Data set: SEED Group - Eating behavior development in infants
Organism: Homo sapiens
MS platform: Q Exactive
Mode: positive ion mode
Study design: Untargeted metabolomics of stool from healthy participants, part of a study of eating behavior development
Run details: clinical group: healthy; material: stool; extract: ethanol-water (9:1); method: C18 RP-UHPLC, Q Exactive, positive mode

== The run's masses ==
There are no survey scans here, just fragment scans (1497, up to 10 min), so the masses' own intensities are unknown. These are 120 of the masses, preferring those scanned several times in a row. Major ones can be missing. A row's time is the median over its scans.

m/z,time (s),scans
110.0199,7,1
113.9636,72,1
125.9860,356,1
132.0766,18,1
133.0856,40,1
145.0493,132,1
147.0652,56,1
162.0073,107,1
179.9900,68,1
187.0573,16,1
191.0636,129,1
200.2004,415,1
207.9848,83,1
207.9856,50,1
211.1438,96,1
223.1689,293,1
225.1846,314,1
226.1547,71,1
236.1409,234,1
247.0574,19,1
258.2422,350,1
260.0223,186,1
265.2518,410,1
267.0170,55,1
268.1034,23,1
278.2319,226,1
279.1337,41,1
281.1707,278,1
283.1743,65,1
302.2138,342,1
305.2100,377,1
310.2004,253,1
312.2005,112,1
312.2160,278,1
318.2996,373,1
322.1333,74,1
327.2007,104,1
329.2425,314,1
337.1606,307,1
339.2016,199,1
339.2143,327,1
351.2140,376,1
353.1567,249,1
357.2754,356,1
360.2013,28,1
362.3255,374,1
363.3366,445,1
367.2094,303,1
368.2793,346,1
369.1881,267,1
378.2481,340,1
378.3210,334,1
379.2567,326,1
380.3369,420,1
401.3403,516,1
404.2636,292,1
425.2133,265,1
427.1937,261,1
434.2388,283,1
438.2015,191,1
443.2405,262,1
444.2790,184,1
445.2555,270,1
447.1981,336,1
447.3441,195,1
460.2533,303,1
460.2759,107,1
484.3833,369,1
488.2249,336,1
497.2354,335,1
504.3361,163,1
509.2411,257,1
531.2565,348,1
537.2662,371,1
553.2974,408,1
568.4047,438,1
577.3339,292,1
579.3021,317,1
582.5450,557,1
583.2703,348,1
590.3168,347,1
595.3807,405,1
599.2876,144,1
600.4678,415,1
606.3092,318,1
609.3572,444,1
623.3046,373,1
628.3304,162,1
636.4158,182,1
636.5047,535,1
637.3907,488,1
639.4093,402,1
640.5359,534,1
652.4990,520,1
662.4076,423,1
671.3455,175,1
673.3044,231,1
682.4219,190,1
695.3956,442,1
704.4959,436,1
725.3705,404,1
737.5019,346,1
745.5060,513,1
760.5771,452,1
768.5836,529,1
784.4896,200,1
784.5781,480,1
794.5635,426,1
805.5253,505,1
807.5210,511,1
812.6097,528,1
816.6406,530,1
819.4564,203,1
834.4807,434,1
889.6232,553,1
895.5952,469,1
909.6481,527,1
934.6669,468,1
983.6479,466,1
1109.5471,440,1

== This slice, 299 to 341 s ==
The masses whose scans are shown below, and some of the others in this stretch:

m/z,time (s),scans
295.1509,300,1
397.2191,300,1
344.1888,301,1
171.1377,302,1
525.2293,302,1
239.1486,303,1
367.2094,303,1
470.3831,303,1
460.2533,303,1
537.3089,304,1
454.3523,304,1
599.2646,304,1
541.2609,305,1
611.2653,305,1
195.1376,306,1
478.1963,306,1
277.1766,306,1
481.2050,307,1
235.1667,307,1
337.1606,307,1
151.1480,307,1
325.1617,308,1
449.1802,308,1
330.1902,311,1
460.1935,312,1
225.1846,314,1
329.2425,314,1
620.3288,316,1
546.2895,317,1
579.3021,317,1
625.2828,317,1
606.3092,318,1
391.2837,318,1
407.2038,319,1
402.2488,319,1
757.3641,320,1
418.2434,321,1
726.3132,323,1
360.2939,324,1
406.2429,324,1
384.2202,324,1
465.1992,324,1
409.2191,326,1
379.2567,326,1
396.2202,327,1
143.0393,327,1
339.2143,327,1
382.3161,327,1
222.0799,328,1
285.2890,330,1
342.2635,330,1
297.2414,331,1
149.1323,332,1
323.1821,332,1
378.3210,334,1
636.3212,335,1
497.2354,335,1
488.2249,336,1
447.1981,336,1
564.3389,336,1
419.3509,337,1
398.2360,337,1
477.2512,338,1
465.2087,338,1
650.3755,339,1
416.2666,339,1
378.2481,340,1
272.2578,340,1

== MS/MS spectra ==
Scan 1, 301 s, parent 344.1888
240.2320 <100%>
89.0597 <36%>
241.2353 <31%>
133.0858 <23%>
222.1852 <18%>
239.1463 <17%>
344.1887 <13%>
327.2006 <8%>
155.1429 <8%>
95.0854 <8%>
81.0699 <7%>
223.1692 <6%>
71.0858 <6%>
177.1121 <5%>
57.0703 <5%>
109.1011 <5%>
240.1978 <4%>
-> Ion C17H30NO4S+, likely [M+H]+ of C17H29NO4S; structure open. A better scan would help confirm this.
Assigned peaks: 344.1887 C17H30NO4S+ precursor; 240.2320 C15H30NO+; 239.1463 C14H23OS+; 223.1692 C14H23O2+; 222.1852 C14H24NO+; 155.1429 C10H19O+; 109.1011 C8H13+; 95.0854 C7H11+; 81.0699 C6H9+; 71.0858 C5H11+; 57.0703 C4H9+

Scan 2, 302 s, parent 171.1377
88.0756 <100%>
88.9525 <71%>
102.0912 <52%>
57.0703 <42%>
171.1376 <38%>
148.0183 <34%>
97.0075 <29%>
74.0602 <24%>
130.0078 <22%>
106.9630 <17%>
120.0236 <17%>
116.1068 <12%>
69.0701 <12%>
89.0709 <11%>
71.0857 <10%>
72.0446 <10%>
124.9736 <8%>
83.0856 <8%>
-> Ion formula C10H19O2+; adduct and structure open. Some main peaks are unassigned, so the spectrum may be mixed.

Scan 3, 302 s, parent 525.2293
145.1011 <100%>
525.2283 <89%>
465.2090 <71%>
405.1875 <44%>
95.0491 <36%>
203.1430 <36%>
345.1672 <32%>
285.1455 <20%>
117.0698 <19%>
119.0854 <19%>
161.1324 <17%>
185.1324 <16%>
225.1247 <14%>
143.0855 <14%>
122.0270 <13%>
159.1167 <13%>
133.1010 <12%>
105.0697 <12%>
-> Ion C24H38NaO11+, likely [M+Na]+ of C24H38O11; structure open.
Assigned peaks: 525.2283 C24H38NaO11+ precursor; 465.2090 C22H34NaO9+ (loss of C2H4O2); 405.1875 C20H30NaO7+; 345.1672 C18H26NaO5+; 285.1455 C16H22NaO3+; 225.1247 C14H18NaO+; 203.1430 C14H19O+; 185.1324 C14H17+; 161.1324 C12H17+; 159.1167 C12H15+; 145.1011 C11H13+; 143.0855 C11H11+; 119.0854 C9H11+; 117.0698 C9H9+; 105.0697 C8H9+; 95.0491 C6H7O+

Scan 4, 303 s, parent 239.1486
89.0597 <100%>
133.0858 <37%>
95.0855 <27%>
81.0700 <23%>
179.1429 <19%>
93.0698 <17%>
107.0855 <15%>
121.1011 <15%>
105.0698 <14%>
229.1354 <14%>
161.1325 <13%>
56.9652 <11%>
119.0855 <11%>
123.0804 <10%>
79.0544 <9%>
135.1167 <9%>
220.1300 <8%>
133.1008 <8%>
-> Ion formula probably C10H23O6+.
Assigned peaks: 123.0804 C8H11O+; 121.1011 C9H13+; 119.0855 C9H11+; 107.0855 C8H11+; 105.0698 C8H9+; 95.0855 C7H11+; 93.0698 C7H9+; 89.0597 C4H9O2+; 81.0700 C6H9+; 79.0544 C6H7+
Ranked candidates for C10H22O6 [M+H]+: pentaethylene glycol, OCCOCCOCCOCCOCCO 0.23; other 0.77

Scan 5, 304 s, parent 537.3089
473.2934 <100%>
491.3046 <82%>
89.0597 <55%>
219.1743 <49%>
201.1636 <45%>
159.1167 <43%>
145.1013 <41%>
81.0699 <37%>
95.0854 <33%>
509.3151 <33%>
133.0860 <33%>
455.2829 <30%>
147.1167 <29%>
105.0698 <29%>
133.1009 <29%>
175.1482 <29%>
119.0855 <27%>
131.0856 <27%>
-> Ranked ion formulas (unconfirmed): C26H49O9S+ 0.17. Neutral losses: CO to 509.3151, CH2O2 to 491.3046, CH2O2 + H2O to 473.2934. By mass alone: 159.1167 C12H15+, 147.1167 C11H15+, 145.1013 C11H13+, 131.0856 C10H11+, 119.0855 C9H11+, 105.0698 C8H9+, 95.0854 C7H11+, 89.0597 C4H9O2+, 81.0699 C6H9+.

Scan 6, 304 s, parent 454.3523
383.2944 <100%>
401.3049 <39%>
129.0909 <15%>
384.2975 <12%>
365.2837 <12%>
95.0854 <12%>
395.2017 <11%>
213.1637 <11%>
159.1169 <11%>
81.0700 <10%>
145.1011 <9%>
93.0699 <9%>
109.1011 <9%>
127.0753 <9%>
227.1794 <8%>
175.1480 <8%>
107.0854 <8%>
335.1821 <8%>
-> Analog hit: trihydroxycholestanoic acid | CC(CCCC(C)C1CCC2C3C(O)CC4CC(O)CCC4(C)C3CC(O)C12C)C(=O)O | [M+NH4]+ | delta -14.0157 | -CH2. (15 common, 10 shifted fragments) Ion C26H48NO5+, neutral C26H44O5. The formula is firmer than the structure.
Assigned peaks: 401.3049 C26H41O3+ (loss of 2 H2O + NH3); 383.2944 C26H39O2+; 365.2837 C26H37O+; 227.1794 C17H23+; 213.1637 C16H21+; 159.1169 C12H15+; 145.1011 C11H13+; 109.1011 C8H13+; 107.0854 C8H11+; 95.0854 C7H11+; 93.0699 C7H9+; 81.0700 C6H9+

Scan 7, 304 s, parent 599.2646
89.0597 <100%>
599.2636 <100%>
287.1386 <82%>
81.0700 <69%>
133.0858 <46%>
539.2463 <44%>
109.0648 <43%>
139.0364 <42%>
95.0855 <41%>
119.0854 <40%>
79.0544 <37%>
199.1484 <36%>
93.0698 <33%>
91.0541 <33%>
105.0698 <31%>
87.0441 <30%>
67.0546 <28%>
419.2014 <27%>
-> Ion formula probably C27H44NaO13+. This ion alone may not settle the call.
Assigned peaks: 599.2636 C27H44NaO13+ precursor; 539.2463 C25H40NaO11+ (loss of C2H4O2); 419.2014 C21H32NaO7+; 199.1484 C15H19+; 139.0364 C5H8NaO3+; 119.0854 C9H11+; 109.0648 C7H9O+; 105.0698 C8H9+; 95.0855 C7H11+; 93.0698 C7H9+; 91.0541 C7H7+; 89.0597 C4H9O2+; 87.0441 C4H7O2+; 81.0700 C6H9+; 79.0544 C6H7+; 67.0546 C5H7+

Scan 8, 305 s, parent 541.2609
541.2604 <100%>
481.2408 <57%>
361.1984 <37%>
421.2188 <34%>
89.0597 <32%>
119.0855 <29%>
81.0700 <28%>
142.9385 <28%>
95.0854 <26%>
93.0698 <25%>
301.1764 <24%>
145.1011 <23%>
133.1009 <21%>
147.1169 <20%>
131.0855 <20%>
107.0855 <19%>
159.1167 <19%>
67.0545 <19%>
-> Neutral losses: C2H4O2 to 481.2408, C6H12O6 to 361.1984. By mass alone: 159.1167 C12H15+, 147.1169 C11H15+, 145.1011 C11H13+, 131.0855 C10H11+, 119.0855 C9H11+, 107.0855 C8H11+, 95.0854 C7H11+, 93.0698 C7H9+, 89.0597 C4H9O2+, 81.0700 C6H9+, 67.0545 C5H7+.

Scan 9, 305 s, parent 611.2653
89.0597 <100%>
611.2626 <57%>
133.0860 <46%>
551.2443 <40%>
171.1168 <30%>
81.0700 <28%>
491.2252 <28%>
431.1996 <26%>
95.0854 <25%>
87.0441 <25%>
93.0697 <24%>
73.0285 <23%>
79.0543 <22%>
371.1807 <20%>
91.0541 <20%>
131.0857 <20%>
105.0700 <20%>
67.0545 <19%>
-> Ranked ion formulas (unconfirmed): C25H43N2O15+ 0.34. Neutral losses: C2H4O2 to 551.2443. By mass alone: 171.1168 C13H15+, 131.0857 C10H11+, 105.0700 C8H9+, 95.0854 C7H11+, 93.0697 C7H9+, 91.0541 C7H7+, 89.0597 C4H9O2+, 87.0441 C4H7O2+, 81.0700 C6H9+, 79.0543 C6H7+, 73.0285 C3H5O2+, 67.0545 C5H7+.

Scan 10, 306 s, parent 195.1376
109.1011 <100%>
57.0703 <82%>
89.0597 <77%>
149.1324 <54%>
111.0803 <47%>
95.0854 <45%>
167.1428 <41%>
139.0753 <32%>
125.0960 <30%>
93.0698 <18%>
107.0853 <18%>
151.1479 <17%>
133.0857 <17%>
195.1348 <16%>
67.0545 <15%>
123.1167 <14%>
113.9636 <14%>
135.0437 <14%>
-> Ion C12H19O2+, likely [M+H]+ of C12H18O2; structure open.
Assigned peaks: 167.1428 C11H19O+ (loss of CO); 151.1479 C11H19+ (loss of CO2); 149.1324 C11H17+ (loss of CH2O2); 139.0753 C8H11O2+ (loss of C4H8); 125.0960 C8H13O+ (loss of C4H6O); 123.1167 C9H15+ (loss of C3H4O2); 111.0803 C7H11O+ (loss of C5H8O); 109.1011 C8H13+ (loss of C4H6O2); 107.0853 C8H11+ (loss of C4H8O2); 95.0854 C7H11+; 93.0698 C7H9+; 67.0545 C5H7+; 57.0703 C4H9+

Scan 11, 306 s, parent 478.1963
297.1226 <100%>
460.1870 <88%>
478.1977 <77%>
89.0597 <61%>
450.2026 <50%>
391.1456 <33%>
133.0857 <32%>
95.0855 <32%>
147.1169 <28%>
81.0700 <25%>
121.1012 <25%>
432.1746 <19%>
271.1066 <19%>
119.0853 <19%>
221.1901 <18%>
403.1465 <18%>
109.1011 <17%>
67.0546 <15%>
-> Ion formula probably C26H28N3O6+. A better scan would help confirm this.
Assigned peaks: 478.1977 C26H28N3O6+ precursor; 460.1870 C26H26N3O5+ (loss of H2O); 450.2026 C25H28N3O5+ (loss of CO); 297.1226 C17H17N2O3+; 271.1066 C15H15N2O3+; 147.1169 C11H15+; 121.1012 C9H13+; 119.0853 C9H11+; 109.1011 C8H13+; 95.0855 C7H11+; 81.0700 C6H9+; 67.0546 C5H7+

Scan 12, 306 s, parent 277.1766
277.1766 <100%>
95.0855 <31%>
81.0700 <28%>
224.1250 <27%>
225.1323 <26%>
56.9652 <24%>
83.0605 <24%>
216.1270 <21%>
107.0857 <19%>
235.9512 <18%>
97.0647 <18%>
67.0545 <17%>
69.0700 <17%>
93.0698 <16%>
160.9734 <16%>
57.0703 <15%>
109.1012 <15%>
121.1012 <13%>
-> Ion C15H26NaO3+, likely [M+Na]+ of C15H26O3; structure open. A better scan would help confirm this.
Assigned peaks: 277.1766 C15H26NaO3+ precursor; 121.1012 C9H13+; 109.1012 C8H13+; 107.0857 C8H11+; 97.0647 C6H9O+; 95.0855 C7H11+; 93.0698 C7H9+; 81.0700 C6H9+; 69.0700 C5H9+; 67.0545 C5H7+; 57.0703 C4H9+
Ranked candidates for C15H26O3 [M+Na]+: 6-Acetoxydihydrotheaspirane, CC(=O)OC1(C)CCCC(C)(C)C12CCC(C)O2 0.38; other 0.62

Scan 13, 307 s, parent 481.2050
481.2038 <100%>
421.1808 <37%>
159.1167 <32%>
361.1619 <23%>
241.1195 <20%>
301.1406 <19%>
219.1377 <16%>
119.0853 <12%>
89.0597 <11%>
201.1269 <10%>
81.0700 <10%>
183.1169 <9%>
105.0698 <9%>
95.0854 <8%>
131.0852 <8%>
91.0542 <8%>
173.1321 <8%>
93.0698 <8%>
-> Ion C22H34NaO10+, likely [M+Na]+ of C22H34O10; structure open.
Assigned peaks: 481.2038 C22H34NaO10+ precursor; 421.1808 C20H30NaO8+ (loss of C2H4O2); 361.1619 C18H26NaO6+; 301.1406 C16H22NaO4+; 241.1195 C14H18NaO2+; 219.1377 C14H19O2+; 201.1269 C14H17O+; 183.1169 C14H15+; 173.1321 C13H17+; 159.1167 C12H15+; 131.0852 C10H11+; 119.0853 C9H11+; 105.0698 C8H9+; 95.0854 C7H11+; 93.0698 C7H9+; 91.0542 C7H7+; 89.0597 C4H9O2+; 81.0700 C6H9+

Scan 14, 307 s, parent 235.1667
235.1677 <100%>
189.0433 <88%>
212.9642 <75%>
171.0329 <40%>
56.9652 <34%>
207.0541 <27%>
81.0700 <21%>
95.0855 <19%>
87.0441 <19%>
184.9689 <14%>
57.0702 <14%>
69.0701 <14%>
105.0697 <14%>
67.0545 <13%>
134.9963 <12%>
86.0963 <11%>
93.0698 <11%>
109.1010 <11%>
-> By mass alone: 109.1010 C8H13+, 95.0855 C7H11+, 87.0441 C4H7O2+, 86.0963 C5H12N+, 81.0700 C6H9+, 69.0701 C5H9+, 67.0545 C5H7+, 57.0702 C4H9+.

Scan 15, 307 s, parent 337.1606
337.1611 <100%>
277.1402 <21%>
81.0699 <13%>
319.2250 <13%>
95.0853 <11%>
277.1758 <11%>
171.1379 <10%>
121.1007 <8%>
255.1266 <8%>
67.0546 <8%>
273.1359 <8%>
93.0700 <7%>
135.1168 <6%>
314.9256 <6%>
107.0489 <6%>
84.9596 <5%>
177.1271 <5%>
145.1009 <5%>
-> Ion C16H26NaO6+, likely [M+Na]+ of C16H26O6; structure open. A better scan would help confirm this.
Assigned peaks: 337.1611 C16H26NaO6+ precursor; 277.1402 C14H22NaO4+ (loss of C2H4O2); 177.1271 C12H17O+; 171.1379 C10H19O2+; 145.1009 C11H13+; 135.1168 C10H15+; 121.1007 C9H13+; 107.0489 C7H7O+; 95.0853 C7H11+; 93.0700 C7H9+; 81.0699 C6H9+; 67.0546 C5H7+

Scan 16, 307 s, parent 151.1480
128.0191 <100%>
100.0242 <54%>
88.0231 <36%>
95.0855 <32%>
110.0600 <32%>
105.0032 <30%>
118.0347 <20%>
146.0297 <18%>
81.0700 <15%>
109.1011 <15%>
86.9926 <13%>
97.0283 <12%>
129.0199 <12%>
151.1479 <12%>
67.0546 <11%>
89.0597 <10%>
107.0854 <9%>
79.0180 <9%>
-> Ion formula C11H19+; adduct and structure open. Some main peaks are unassigned, so the spectrum may be mixed.

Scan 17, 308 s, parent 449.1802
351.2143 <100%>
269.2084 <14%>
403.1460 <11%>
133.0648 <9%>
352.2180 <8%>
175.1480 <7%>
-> Ion C18H34NaO9S+, likely [M+Na]+ of C18H34O9S; structure open. Likely class: Fatty Acyls. This ion alone may not settle the call.
Assigned peaks: 351.2143 C18H32NaO5+ (loss of H2O4S); 269.2084 C14H30NaO3+; 175.1480 C13H19+; 133.0648 C9H9O+

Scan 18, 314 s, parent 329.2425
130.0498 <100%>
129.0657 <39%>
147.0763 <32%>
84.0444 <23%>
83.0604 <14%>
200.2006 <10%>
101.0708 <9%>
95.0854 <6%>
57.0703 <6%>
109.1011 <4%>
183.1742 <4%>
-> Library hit: N(C(=O)CCCCCCCCCCC)C(CCC(N)=O)C(=O)O; C17H32N2O4; [M+H]+. Chain isomers are possible.
Assigned peaks: 200.2006 C12H26NO+; 183.1742 C12H23O+; 147.0763 C5H11N2O3+; 130.0498 C5H8NO3+; 129.0657 C5H9N2O2+; 109.1011 C8H13+; 101.0708 C4H9N2O+; 95.0854 C7H11+; 84.0444 C4H6NO+; 83.0604 C4H7N2+; 57.0703 C4H9+

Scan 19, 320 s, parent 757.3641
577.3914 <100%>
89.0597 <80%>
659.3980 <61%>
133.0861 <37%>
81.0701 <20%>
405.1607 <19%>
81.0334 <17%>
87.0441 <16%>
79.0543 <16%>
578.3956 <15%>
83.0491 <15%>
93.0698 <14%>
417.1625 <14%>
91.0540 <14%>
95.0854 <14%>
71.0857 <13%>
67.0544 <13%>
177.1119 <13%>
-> C38H61O11S2+ fits the precursor's mass; [M+H]+ of C38H60O11S2. Structure not assigned.
Assigned peaks: 659.3980 C38H59O7S+ (loss of H2O4S); 417.1625 C16H33O8S2+; 405.1607 C15H33O8S2+; 95.0854 C7H11+; 93.0698 C7H9+; 91.0540 C7H7+; 87.0441 C4H7O2+; 83.0491 C5H7O+; 81.0701 C6H9+; 81.0334 C5H5O+; 79.0543 C6H7+; 71.0857 C5H11+; 67.0544 C5H7+

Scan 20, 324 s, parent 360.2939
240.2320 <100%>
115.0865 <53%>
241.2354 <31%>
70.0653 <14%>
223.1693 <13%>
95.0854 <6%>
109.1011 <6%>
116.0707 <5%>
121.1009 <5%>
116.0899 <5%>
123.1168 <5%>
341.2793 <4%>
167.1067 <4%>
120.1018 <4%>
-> By mass alone: 116.0707 C5H10NO2+, 115.0865 C5H11N2O+, 109.1011 C8H13+, 95.0854 C7H11+, 70.0653 C4H8N+.

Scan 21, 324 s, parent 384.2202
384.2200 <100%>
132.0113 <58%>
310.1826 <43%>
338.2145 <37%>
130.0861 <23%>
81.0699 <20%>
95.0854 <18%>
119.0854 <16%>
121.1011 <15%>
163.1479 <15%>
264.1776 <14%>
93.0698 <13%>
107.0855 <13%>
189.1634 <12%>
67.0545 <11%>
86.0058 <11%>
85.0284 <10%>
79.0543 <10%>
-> Ion C20H34NO4S+, likely [M+H]+ of C20H33NO4S; structure open.
Assigned peaks: 384.2200 C20H34NO4S+ precursor; 338.2145 C19H32NO2S+ (loss of CH2O2); 310.1826 C17H28NO2S+ (loss of C3H6O2); 264.1776 C16H26NS+; 189.1634 C14H21+; 163.1479 C12H19+; 132.0113 C4H6NO2S+; 130.0861 C6H12NO2+; 121.1011 C9H13+; 119.0854 C9H11+; 107.0855 C8H11+; 95.0854 C7H11+; 93.0698 C7H9+; 86.0058 C3H4NS+; 85.0284 C4H5O2+; 81.0699 C6H9+; 79.0543 C6H7+; 67.0545 C5H7+

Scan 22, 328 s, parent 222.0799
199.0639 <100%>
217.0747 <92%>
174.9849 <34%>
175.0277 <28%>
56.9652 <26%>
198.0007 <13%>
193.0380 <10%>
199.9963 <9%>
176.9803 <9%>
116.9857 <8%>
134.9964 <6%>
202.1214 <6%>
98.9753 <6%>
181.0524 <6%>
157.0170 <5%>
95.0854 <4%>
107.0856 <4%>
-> Likely calcium adduct ion: CaC10H16NO2+.

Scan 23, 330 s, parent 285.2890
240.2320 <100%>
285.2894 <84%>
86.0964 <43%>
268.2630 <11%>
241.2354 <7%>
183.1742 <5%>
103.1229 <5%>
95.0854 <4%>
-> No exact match. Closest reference: a known compound, CCCCCCCCCC(=O)NCCCCCN ([M+H]+ 257.2587), shifted by +28.0313 (+C2H4). (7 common, 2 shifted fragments) That gives C17H36N2O ([M+H]+). Suggests C2H4 more (chain two carbons longer, or two methyls). The link is tentative.
Assigned peaks: 285.2894 C17H37N2O+ precursor; 268.2630 C17H34NO+ (loss of NH3); 240.2320 C15H30NO+ (loss of C2H7N); 183.1742 C12H23O+; 103.1229 C5H15N2+; 95.0854 C7H11+; 86.0964 C5H12N+

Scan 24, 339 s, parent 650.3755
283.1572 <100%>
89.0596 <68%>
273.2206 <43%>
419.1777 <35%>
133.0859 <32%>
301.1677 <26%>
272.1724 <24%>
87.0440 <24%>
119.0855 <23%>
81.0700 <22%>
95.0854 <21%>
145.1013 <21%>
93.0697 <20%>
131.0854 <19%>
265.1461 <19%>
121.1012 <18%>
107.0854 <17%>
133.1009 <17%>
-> Ranked ion formulas (unconfirmed): C31H56NO13+ 0.15. By mass alone: 145.1013 C11H13+, 131.0854 C10H11+, 121.1012 C9H13+, 119.0855 C9H11+, 107.0854 C8H11+, 95.0854 C7H11+, 93.0697 C7H9+, 89.0596 C4H9O2+, 87.0440 C4H7O2+, 81.0700 C6H9+.

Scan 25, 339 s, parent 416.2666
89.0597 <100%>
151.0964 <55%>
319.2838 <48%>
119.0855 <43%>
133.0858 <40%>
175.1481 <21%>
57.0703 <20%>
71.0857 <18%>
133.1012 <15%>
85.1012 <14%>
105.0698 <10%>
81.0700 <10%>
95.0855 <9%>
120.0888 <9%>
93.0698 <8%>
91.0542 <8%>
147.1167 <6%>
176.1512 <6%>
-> [M+NH4]+ of C18H38O7S; probably 2-[2-(2-dodecoxyethoxy)ethoxy]ethyl hydrogen sulfate, CCCCCCCCCCCCOCCOCCOCCOS(=O)(=O)O or a near isomer.
Assigned peaks: 319.2838 C18H39O4+ (loss of H3NO3S); 175.1481 C13H19+; 151.0964 C6H15O4+; 147.1167 C11H15+; 119.0855 C9H11+; 105.0698 C8H9+; 95.0855 C7H11+; 93.0698 C7H9+; 91.0542 C7H7+; 89.0597 C4H9O2+; 85.1012 C6H13+; 81.0700 C6H9+; 71.0857 C5H11+; 57.0703 C4H9+

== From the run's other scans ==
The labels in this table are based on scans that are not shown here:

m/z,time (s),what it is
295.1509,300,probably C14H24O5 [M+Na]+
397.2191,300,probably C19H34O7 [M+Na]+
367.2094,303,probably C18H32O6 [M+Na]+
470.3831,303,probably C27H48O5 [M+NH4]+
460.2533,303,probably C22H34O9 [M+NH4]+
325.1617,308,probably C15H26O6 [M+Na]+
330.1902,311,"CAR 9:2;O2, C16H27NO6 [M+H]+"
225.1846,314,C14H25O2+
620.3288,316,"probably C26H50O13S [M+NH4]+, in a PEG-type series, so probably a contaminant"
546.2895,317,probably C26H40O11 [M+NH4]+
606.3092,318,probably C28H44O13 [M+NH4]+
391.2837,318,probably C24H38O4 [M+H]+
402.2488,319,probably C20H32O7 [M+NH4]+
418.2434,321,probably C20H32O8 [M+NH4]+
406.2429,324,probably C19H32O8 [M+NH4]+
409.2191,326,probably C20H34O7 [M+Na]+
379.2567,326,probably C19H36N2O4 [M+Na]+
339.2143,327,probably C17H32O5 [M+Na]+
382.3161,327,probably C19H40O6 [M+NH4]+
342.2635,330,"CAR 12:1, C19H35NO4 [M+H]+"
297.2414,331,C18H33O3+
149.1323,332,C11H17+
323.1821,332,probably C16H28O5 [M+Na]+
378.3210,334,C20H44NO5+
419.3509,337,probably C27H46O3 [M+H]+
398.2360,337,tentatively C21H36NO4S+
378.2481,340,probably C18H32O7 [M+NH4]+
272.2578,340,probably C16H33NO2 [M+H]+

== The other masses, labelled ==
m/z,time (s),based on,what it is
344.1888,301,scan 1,probably C17H29NO4S [M+H]+
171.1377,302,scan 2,probably C10H19O2+ (the spectrum may be mixed)
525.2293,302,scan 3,probably C24H38O11 [M+Na]+
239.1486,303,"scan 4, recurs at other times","tentatively C10H23O6+ (perhaps background, or a peak's tail)"
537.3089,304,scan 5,not assigned
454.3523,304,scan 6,probably C26H44O5 [M+NH4]+
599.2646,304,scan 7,tentatively C27H44NaO13+
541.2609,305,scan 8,not assigned
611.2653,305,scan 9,not assigned
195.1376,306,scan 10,probably C12H18O2 [M+H]+
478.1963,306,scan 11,tentatively C26H28N3O6+
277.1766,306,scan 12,probably C15H26O3 [M+Na]+
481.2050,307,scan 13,probably C22H34O10 [M+Na]+
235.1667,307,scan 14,not assigned
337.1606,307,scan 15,probably C16H26O6 [M+Na]+
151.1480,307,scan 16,probably C11H19+ (the spectrum may be mixed)
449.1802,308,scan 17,probably C18H34O9S [M+Na]+
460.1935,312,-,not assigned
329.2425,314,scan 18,"putatively CCCCCCCCCCCC(=O)NC(CCC(N)=O)C(=O)O or an isomer, C17H32N2O4 [M+H]+"
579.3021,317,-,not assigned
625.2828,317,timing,"probably [M+Na]+ of the molecule that gives 620.3288 (C26H50O13S), in a PEG-type series, so probably a contaminant"
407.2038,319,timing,probably [M+Na]+ of the molecule that gives 402.2488 (C20H32O7)
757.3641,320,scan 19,probably C38H60O11S2 [M+H]+
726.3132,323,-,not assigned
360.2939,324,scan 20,not assigned
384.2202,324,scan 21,probably C20H33NO4S [M+H]+
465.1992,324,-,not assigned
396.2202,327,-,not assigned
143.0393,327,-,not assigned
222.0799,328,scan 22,probably a calcium adduct ion
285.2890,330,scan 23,probably C17H36N2O [M+H]+
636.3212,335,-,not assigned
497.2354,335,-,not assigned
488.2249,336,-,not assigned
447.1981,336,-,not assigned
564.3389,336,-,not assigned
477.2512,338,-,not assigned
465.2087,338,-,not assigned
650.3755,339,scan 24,not assigned
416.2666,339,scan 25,"likely 2-[2-(2-dodecoxyethoxy)ethoxy]ethyl hydrogen sulfate or an isomer, C18H38O7S [M+NH4]+, usually a lab contaminant"

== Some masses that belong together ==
- At 316 s, 2 masses probably come from one molecule, C26H50O13S, in a PEG-type series, so probably a contaminant: 620.3288 [M+NH4]+ and 625.2828 [M+Na]+.
- At 319 s, 2 masses probably come from one molecule, C20H32O7: 402.2488 [M+NH4]+ and 407.2038 [M+Na]+.